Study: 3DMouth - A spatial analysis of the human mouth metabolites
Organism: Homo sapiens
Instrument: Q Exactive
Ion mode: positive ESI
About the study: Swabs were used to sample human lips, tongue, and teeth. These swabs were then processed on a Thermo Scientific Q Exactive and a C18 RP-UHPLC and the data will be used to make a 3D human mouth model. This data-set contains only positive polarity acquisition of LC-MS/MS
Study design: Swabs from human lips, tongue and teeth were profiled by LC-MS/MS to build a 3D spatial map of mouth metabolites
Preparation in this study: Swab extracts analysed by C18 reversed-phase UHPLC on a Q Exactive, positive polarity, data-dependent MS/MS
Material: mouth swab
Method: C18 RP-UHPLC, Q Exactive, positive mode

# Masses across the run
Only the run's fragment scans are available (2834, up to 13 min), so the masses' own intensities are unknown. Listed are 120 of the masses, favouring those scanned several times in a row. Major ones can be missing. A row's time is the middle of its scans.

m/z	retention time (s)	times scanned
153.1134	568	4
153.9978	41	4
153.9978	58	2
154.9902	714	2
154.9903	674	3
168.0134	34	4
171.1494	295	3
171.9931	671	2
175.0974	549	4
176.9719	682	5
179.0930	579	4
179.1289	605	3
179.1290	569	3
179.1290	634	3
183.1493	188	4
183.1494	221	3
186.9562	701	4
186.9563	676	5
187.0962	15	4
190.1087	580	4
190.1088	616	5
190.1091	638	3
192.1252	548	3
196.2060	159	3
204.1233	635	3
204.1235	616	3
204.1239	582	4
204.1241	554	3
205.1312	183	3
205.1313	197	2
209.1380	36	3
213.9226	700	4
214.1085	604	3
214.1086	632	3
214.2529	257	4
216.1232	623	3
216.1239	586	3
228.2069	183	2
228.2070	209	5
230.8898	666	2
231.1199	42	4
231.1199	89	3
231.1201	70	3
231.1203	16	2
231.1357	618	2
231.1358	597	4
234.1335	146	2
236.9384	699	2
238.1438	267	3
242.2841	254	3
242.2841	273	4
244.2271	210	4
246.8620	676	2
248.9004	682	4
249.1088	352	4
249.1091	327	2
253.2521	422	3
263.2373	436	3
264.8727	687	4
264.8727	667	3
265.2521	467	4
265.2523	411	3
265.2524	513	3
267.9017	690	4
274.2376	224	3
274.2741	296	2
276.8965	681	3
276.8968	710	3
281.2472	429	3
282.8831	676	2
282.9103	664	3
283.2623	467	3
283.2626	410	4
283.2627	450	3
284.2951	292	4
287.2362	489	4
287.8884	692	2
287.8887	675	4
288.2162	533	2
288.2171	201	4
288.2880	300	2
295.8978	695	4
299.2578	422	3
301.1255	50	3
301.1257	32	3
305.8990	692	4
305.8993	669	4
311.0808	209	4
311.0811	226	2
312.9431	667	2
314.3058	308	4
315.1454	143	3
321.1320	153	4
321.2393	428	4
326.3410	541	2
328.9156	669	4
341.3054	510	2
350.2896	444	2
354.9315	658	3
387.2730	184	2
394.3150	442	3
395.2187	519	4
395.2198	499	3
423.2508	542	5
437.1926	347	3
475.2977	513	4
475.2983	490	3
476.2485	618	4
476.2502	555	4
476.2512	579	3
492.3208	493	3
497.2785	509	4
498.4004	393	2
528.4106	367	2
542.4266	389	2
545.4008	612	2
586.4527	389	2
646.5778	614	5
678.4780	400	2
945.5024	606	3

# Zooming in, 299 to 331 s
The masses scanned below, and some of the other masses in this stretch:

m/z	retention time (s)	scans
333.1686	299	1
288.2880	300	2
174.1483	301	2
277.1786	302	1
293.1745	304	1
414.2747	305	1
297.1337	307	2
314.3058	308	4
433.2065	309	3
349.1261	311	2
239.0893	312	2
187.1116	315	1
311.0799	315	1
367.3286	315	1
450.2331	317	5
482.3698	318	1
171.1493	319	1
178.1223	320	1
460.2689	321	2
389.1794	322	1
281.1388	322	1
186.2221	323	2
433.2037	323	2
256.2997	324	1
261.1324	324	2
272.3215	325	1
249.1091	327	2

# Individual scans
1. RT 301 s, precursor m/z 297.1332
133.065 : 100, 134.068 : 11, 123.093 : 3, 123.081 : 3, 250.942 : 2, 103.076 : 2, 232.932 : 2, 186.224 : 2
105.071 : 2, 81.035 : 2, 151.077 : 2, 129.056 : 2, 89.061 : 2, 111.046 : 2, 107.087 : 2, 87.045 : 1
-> Ion C15H21O6+, likely [M+H]+ of C15H20O6; structure open. (p = 0.95).
Assigned peaks: m/z 133.065 C9H9O+

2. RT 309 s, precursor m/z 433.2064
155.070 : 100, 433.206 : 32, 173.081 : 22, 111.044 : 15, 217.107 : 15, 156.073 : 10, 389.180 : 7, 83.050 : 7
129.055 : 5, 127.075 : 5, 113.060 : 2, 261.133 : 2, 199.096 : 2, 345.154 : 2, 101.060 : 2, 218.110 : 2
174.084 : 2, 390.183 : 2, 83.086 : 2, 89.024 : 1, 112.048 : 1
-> [M+H]+ of C20H32O10; best candidate, uncertain: 1,4,7,14,17,20-hexaoxacyclohexacosane-8,13,21,26-tetrone, O=C1CCCCC(=O)OCCOCCOC(=O)CCCCC(=O)OCCOCCO1. (p = 0.67). Likely class: Carboxylic acids and derivatives.
Structure candidates for C20H32O10 [M+H]+, most likely first: 1,4,7,14,17,20-hexaoxacyclohexacosane-8,13,21,26-tetrone, O=C1CCCCC(=O)OCCOCCOC(=O)CCCCC(=O)OCCOCCO1 67%; something else 33%
Assigned peaks: m/z 433.206 C20H33O10+ (precursor); m/z 389.180 C18H29O9+; m/z 217.107 C10H17O5+; m/z 173.081 C8H13O4+; m/z 155.070 C8H11O3+; m/z 129.055 C6H9O3+; m/z 127.075 C7H11O2+; m/z 111.044 C6H7O2+; m/z 83.050 C5H7O+

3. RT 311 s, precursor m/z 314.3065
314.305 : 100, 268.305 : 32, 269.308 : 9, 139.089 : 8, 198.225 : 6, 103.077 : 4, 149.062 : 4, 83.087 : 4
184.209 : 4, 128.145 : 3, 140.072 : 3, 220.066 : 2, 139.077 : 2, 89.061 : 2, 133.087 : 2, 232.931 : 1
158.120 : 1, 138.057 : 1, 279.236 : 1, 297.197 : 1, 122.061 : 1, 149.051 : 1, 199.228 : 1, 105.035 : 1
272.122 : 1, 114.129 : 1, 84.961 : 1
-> Best ion formula, uncertain: C19H40NO2+. This scan alone may not settle the call.

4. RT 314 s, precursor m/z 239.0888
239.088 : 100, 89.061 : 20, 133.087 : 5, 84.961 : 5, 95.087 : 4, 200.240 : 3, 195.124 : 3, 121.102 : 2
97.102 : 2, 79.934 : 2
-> [M+Na]+ of C10H16O5; best candidate, uncertain: Lactone G (AA-DEG), O=C1CCCCC(=O)OCCOCCO1. This ion alone may not settle the call. (p = 0.58).
Assigned peaks: m/z 239.088 C10H16NaO5+ (precursor); m/z 133.087 C6H13O3+; m/z 121.102 C9H13+; m/z 97.102 C7H13+; m/z 95.087 C7H11+; m/z 89.061 C4H9O2+

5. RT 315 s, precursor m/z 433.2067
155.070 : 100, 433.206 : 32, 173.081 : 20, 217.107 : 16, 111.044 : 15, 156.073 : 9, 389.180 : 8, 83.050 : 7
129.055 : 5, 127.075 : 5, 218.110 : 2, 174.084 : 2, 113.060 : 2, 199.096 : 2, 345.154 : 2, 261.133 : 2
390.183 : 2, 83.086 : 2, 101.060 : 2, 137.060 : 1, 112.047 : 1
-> [M+H]+ of C20H32O10; best candidate, uncertain: 1,4,7,14,17,20-hexaoxacyclohexacosane-8,13,21,26-tetrone, O=C1CCCCC(=O)OCCOCCOC(=O)CCCCC(=O)OCCOCCO1. (p = 0.67). Likely class: Carboxylic acids and derivatives.
Structure candidates for C20H32O10 [M+H]+, most likely first: 1,4,7,14,17,20-hexaoxacyclohexacosane-8,13,21,26-tetrone, O=C1CCCCC(=O)OCCOCCOC(=O)CCCCC(=O)OCCOCCO1 67%; something else 33%
Assigned peaks: m/z 433.206 C20H33O10+ (precursor); m/z 389.180 C18H29O9+; m/z 217.107 C10H17O5+; m/z 173.081 C8H13O4+; m/z 155.070 C8H11O3+; m/z 129.055 C6H9O3+; m/z 127.075 C7H11O2+; m/z 111.044 C6H7O2+; m/z 83.050 C5H7O+

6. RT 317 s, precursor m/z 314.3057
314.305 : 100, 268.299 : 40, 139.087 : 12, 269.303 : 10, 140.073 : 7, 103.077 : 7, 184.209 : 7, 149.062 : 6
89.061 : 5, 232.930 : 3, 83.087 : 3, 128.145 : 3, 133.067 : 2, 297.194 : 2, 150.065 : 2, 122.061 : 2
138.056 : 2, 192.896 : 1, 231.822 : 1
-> Ion C19H40NO2+, likely [M+H]+ of C19H39NO2; structure open. (p = 0.81). Likely class: Carboxylic acids and derivatives. This scan alone may not settle the call.
Structure candidates for C19H39NO2 [M+H]+, most likely first: CCCCCCCCCCCC(NCCCCCC)C(=O)O (in silico) 11%; something else 89%
Assigned peaks: m/z 314.305 C19H40NO2+ (precursor); m/z 268.299 C18H38N+; m/z 128.145 C8H18N+; m/z 103.077 C5H11O2+; m/z 83.087 C6H11+

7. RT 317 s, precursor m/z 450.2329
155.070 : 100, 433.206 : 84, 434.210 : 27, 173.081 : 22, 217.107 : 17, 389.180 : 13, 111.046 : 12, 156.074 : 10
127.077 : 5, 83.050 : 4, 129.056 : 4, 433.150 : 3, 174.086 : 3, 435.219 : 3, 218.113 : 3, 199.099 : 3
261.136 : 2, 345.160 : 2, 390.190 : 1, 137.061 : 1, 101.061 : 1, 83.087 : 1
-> Likely 1,4,7,14,17,20-hexaoxacyclohexacosane-8,13,21,26-tetrone, O=C1CCCCC(=O)OCCOCCOC(=O)CCCCC(=O)OCCOCCO1 (C20H32O10, [M+NH4]+). (p = 0.74).
Structure candidates for C20H32O10 [M+NH4]+, most likely first: 1,4,7,14,17,20-hexaoxacyclohexacosane-8,13,21,26-tetrone, O=C1CCCCC(=O)OCCOCCOC(=O)CCCCC(=O)OCCOCCO1 74%; something else 26%
Assigned peaks: m/z 433.206 C20H33O10+; m/z 389.180 C18H29O9+; m/z 217.107 C10H17O5+; m/z 173.081 C8H13O4+; m/z 155.070 C8H11O3+; m/z 129.056 C6H9O3+; m/z 127.077 C7H11O2+; m/z 111.046 C6H7O2+; m/z 83.050 C5H7O+

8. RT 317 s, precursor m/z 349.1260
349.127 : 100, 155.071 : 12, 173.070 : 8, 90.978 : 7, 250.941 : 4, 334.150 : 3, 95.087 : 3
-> Composition C16H22NaO7+; not identified further. This ion alone may not settle the call.

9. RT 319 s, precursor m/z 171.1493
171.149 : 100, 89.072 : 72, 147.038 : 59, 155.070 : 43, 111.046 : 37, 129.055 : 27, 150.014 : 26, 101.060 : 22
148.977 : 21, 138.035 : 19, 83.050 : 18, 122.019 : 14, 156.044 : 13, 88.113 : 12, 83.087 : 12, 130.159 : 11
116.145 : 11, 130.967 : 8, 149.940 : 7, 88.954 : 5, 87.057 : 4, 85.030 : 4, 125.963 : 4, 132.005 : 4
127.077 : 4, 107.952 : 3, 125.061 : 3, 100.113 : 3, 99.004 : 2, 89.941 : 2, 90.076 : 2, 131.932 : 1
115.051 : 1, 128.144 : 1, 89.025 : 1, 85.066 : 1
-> Ion C9H19N2O+, likely [M+H]+ of C9H18N2O; structure open. Some main peaks are unassigned, so the spectrum may be mixed.

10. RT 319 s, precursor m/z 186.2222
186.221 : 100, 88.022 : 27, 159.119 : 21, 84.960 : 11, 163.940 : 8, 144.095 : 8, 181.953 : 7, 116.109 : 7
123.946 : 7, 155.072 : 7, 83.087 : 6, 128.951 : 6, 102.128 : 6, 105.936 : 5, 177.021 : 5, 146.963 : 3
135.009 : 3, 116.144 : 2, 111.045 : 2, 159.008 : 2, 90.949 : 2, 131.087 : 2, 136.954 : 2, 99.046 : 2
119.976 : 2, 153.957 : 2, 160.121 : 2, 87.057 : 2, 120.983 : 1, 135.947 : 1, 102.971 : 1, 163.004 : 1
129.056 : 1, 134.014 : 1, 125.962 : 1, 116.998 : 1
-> Best ion formula, uncertain: C12H28N+. Possibly formed in the source.

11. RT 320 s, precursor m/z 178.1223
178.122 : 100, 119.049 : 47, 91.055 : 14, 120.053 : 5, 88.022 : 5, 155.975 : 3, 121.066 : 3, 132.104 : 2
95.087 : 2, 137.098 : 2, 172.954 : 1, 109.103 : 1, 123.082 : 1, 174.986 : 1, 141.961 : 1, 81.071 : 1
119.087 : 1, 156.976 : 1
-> Best ion formula, uncertain: C11H16NO+. This scan alone may not settle the call. (p = 0.88).
Assigned peaks: m/z 178.122 C11H16NO+ (precursor); m/z 121.066 C8H9O+; m/z 119.049 C8H7O+; m/z 95.087 C7H11+; m/z 91.055 C7H7+

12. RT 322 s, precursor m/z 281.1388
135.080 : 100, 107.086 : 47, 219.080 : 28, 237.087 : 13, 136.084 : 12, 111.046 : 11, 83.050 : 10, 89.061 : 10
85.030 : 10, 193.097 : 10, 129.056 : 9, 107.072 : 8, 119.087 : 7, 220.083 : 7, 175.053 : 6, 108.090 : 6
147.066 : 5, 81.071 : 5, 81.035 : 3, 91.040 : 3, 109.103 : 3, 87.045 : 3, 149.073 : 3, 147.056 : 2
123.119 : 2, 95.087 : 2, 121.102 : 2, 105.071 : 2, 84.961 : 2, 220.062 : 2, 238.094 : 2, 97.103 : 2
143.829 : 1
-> Composition C15H21O5+; not identified further. (p = 0.99).
Structure candidates for C15H22O6 [M+H-H2O]+, most likely first: Cc1ccc(C2OC(CO)C(O)C(C(O)CO)O2)cc1C 9%; Cc1ccc(C2OCC(O)C(C(O)C(O)CO)O2)c(C)c1 5%; something else 86%
Assigned peaks: m/z 147.066 C6H11O4+; m/z 135.080 C9H11O+; m/z 129.056 C6H9O3+; m/z 119.087 C9H11+; m/z 111.046 C6H7O2+; m/z 107.086 C8H11+; m/z 107.072 C4H11O3+; m/z 89.061 C4H9O2+; m/z 85.030 C4H5O2+; m/z 83.050 C5H7O+; m/z 81.071 C6H9+

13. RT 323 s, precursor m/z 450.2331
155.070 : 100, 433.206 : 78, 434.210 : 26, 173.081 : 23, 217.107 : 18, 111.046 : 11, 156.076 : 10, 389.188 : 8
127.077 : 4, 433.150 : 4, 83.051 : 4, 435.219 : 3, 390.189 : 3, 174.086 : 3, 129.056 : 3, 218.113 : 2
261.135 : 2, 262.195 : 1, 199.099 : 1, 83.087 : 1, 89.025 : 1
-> Likely 1,4,7,14,17,20-hexaoxacyclohexacosane-8,13,21,26-tetrone, O=C1CCCCC(=O)OCCOCCOC(=O)CCCCC(=O)OCCOCCO1 (C20H32O10, [M+NH4]+). (p = 0.74). Likely class: Carboxylic acids and derivatives.
Structure candidates for C20H32O10 [M+NH4]+, most likely first: 1,4,7,14,17,20-hexaoxacyclohexacosane-8,13,21,26-tetrone, O=C1CCCCC(=O)OCCOCCOC(=O)CCCCC(=O)OCCOCCO1 74%; something else 26%
Assigned peaks: m/z 433.206 C20H33O10+; m/z 217.107 C10H17O5+; m/z 173.081 C8H13O4+; m/z 155.070 C8H11O3+; m/z 127.077 C7H11O2+; m/z 111.046 C6H7O2+

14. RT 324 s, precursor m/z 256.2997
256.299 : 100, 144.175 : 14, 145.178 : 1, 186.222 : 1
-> Composition C17H38N+; not identified further. (p = 1.00). Likely class: Organonitrogen compounds.
Assigned peaks: m/z 256.299 C17H38N+ (precursor); m/z 186.222 C12H28N+; m/z 144.175 C9H22N+

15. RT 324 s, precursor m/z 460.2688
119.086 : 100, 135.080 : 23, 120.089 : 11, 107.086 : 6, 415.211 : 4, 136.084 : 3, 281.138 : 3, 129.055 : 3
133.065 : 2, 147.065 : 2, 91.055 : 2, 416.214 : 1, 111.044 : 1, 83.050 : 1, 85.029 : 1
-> Best ion formula, uncertain: C26H38NO6+. This scan alone may not settle the call. (p = 0.78).
Assigned peaks: m/z 415.211 C24H31O6+; m/z 135.080 C9H11O+; m/z 119.086 C9H11+; m/z 107.086 C8H11+

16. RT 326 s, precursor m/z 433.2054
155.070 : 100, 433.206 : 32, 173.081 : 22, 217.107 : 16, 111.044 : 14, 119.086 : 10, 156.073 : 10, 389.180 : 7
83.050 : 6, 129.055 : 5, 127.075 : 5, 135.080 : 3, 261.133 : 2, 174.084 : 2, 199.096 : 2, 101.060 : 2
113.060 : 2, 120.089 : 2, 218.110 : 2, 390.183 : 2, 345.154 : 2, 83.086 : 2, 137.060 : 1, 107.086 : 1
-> [M+H]+ of C20H32O10; best candidate, uncertain: 1,4,7,14,17,20-hexaoxacyclohexacosane-8,13,21,26-tetrone, O=C1CCCCC(=O)OCCOCCOC(=O)CCCCC(=O)OCCOCCO1. (p = 0.67). Likely class: Carboxylic acids and derivatives.
Structure candidates for C20H32O10 [M+H]+, most likely first: 1,4,7,14,17,20-hexaoxacyclohexacosane-8,13,21,26-tetrone, O=C1CCCCC(=O)OCCOCCOC(=O)CCCCC(=O)OCCOCCO1 67%; something else 33%
Assigned peaks: m/z 433.206 C20H33O10+ (precursor); m/z 389.180 C18H29O9+; m/z 217.107 C10H17O5+; m/z 173.081 C8H13O4+; m/z 155.070 C8H11O3+; m/z 129.055 C6H9O3+; m/z 127.075 C7H11O2+; m/z 119.086 C9H11+; m/z 111.044 C6H7O2+; m/z 83.050 C5H7O+

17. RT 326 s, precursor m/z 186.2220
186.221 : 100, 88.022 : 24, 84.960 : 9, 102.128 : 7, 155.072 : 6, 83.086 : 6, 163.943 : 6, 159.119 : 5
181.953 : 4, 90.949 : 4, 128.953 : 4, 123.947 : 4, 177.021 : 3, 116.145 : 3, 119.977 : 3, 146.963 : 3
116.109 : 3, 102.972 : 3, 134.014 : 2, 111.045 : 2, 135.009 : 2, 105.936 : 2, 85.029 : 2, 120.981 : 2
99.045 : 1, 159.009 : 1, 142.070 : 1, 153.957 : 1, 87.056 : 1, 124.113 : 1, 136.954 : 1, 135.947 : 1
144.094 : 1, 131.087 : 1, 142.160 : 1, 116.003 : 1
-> Composition C12H28N+; not identified further. Possibly formed in the source.

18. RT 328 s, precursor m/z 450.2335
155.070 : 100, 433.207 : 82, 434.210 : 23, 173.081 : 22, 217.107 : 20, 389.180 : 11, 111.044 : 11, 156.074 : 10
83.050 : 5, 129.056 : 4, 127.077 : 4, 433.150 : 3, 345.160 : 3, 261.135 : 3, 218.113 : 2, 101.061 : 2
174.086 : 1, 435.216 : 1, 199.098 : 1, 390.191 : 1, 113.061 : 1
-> Likely 1,4,7,14,17,20-hexaoxacyclohexacosane-8,13,21,26-tetrone, O=C1CCCCC(=O)OCCOCCOC(=O)CCCCC(=O)OCCOCCO1 (C20H32O10, [M+NH4]+). (p = 0.74). Likely class: Carboxylic acids and derivatives.
Structure candidates for C20H32O10 [M+NH4]+, most likely first: 1,4,7,14,17,20-hexaoxacyclohexacosane-8,13,21,26-tetrone, O=C1CCCCC(=O)OCCOCCOC(=O)CCCCC(=O)OCCOCCO1 74%; something else 26%
Assigned peaks: m/z 433.207 C20H33O10+; m/z 389.180 C18H29O9+; m/z 217.107 C10H17O5+; m/z 173.081 C8H13O4+; m/z 155.070 C8H11O3+; m/z 129.056 C6H9O3+; m/z 111.044 C6H7O2+; m/z 83.050 C5H7O+

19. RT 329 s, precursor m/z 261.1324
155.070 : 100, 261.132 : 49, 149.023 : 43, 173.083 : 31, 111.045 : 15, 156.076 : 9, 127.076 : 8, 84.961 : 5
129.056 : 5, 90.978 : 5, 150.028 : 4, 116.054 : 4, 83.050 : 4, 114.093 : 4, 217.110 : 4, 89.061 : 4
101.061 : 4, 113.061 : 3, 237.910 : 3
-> Probably not a sample metabolite as such: magnesium adduct ion, MgC12H19N3O2+. (p = 0.65)

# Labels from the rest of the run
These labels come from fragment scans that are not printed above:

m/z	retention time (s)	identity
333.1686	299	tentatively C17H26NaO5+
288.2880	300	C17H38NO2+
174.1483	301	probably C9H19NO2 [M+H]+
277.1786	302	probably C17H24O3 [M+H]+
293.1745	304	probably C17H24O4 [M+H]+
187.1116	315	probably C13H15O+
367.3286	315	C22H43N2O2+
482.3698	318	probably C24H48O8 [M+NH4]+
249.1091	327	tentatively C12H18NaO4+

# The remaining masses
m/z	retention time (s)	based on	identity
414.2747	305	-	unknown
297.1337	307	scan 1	probably C15H20O6 [M+H]+
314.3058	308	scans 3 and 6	probably C19H39NO2 [M+H]+
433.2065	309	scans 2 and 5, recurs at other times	tentatively 1,4,7,14,17,20-hexaoxacyclohexacosane-8,13,21,26-tetrone, C20H32O10 [M+H]+, usually a lab contaminant (perhaps background, or a peak's tail)
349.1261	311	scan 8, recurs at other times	probably C16H22NaO7+ (perhaps background, or a peak's tail)
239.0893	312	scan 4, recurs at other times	tentatively Lactone G (AA-DEG), C10H16O5 [M+Na]+, usually a lab contaminant (perhaps background, or a peak's tail)
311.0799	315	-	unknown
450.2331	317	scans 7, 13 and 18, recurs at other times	likely 1,4,7,14,17,20-hexaoxacyclohexacosane-8,13,21,26-tetrone, C20H32O10 [M+NH4]+, usually a lab contaminant (perhaps background, or a peak's tail)
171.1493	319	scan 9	probably C9H18N2O [M+H]+ (the spectrum may be mixed)
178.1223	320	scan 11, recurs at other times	tentatively C11H16NO+ (perhaps background, or a peak's tail)
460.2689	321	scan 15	tentatively C26H38NO6+
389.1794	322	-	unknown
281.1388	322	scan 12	C15H21O5+
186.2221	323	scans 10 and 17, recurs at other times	tentatively C12H28N+ (perhaps background, or a peak's tail)
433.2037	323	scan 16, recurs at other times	tentatively 1,4,7,14,17,20-hexaoxacyclohexacosane-8,13,21,26-tetrone, C20H32O10 [M+H]+, usually a lab contaminant (perhaps background, or a peak's tail)
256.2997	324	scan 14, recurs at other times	C17H38N+ (perhaps background, or a peak's tail)
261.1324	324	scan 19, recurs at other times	probably a magnesium adduct ion (perhaps background, or a peak's tail)
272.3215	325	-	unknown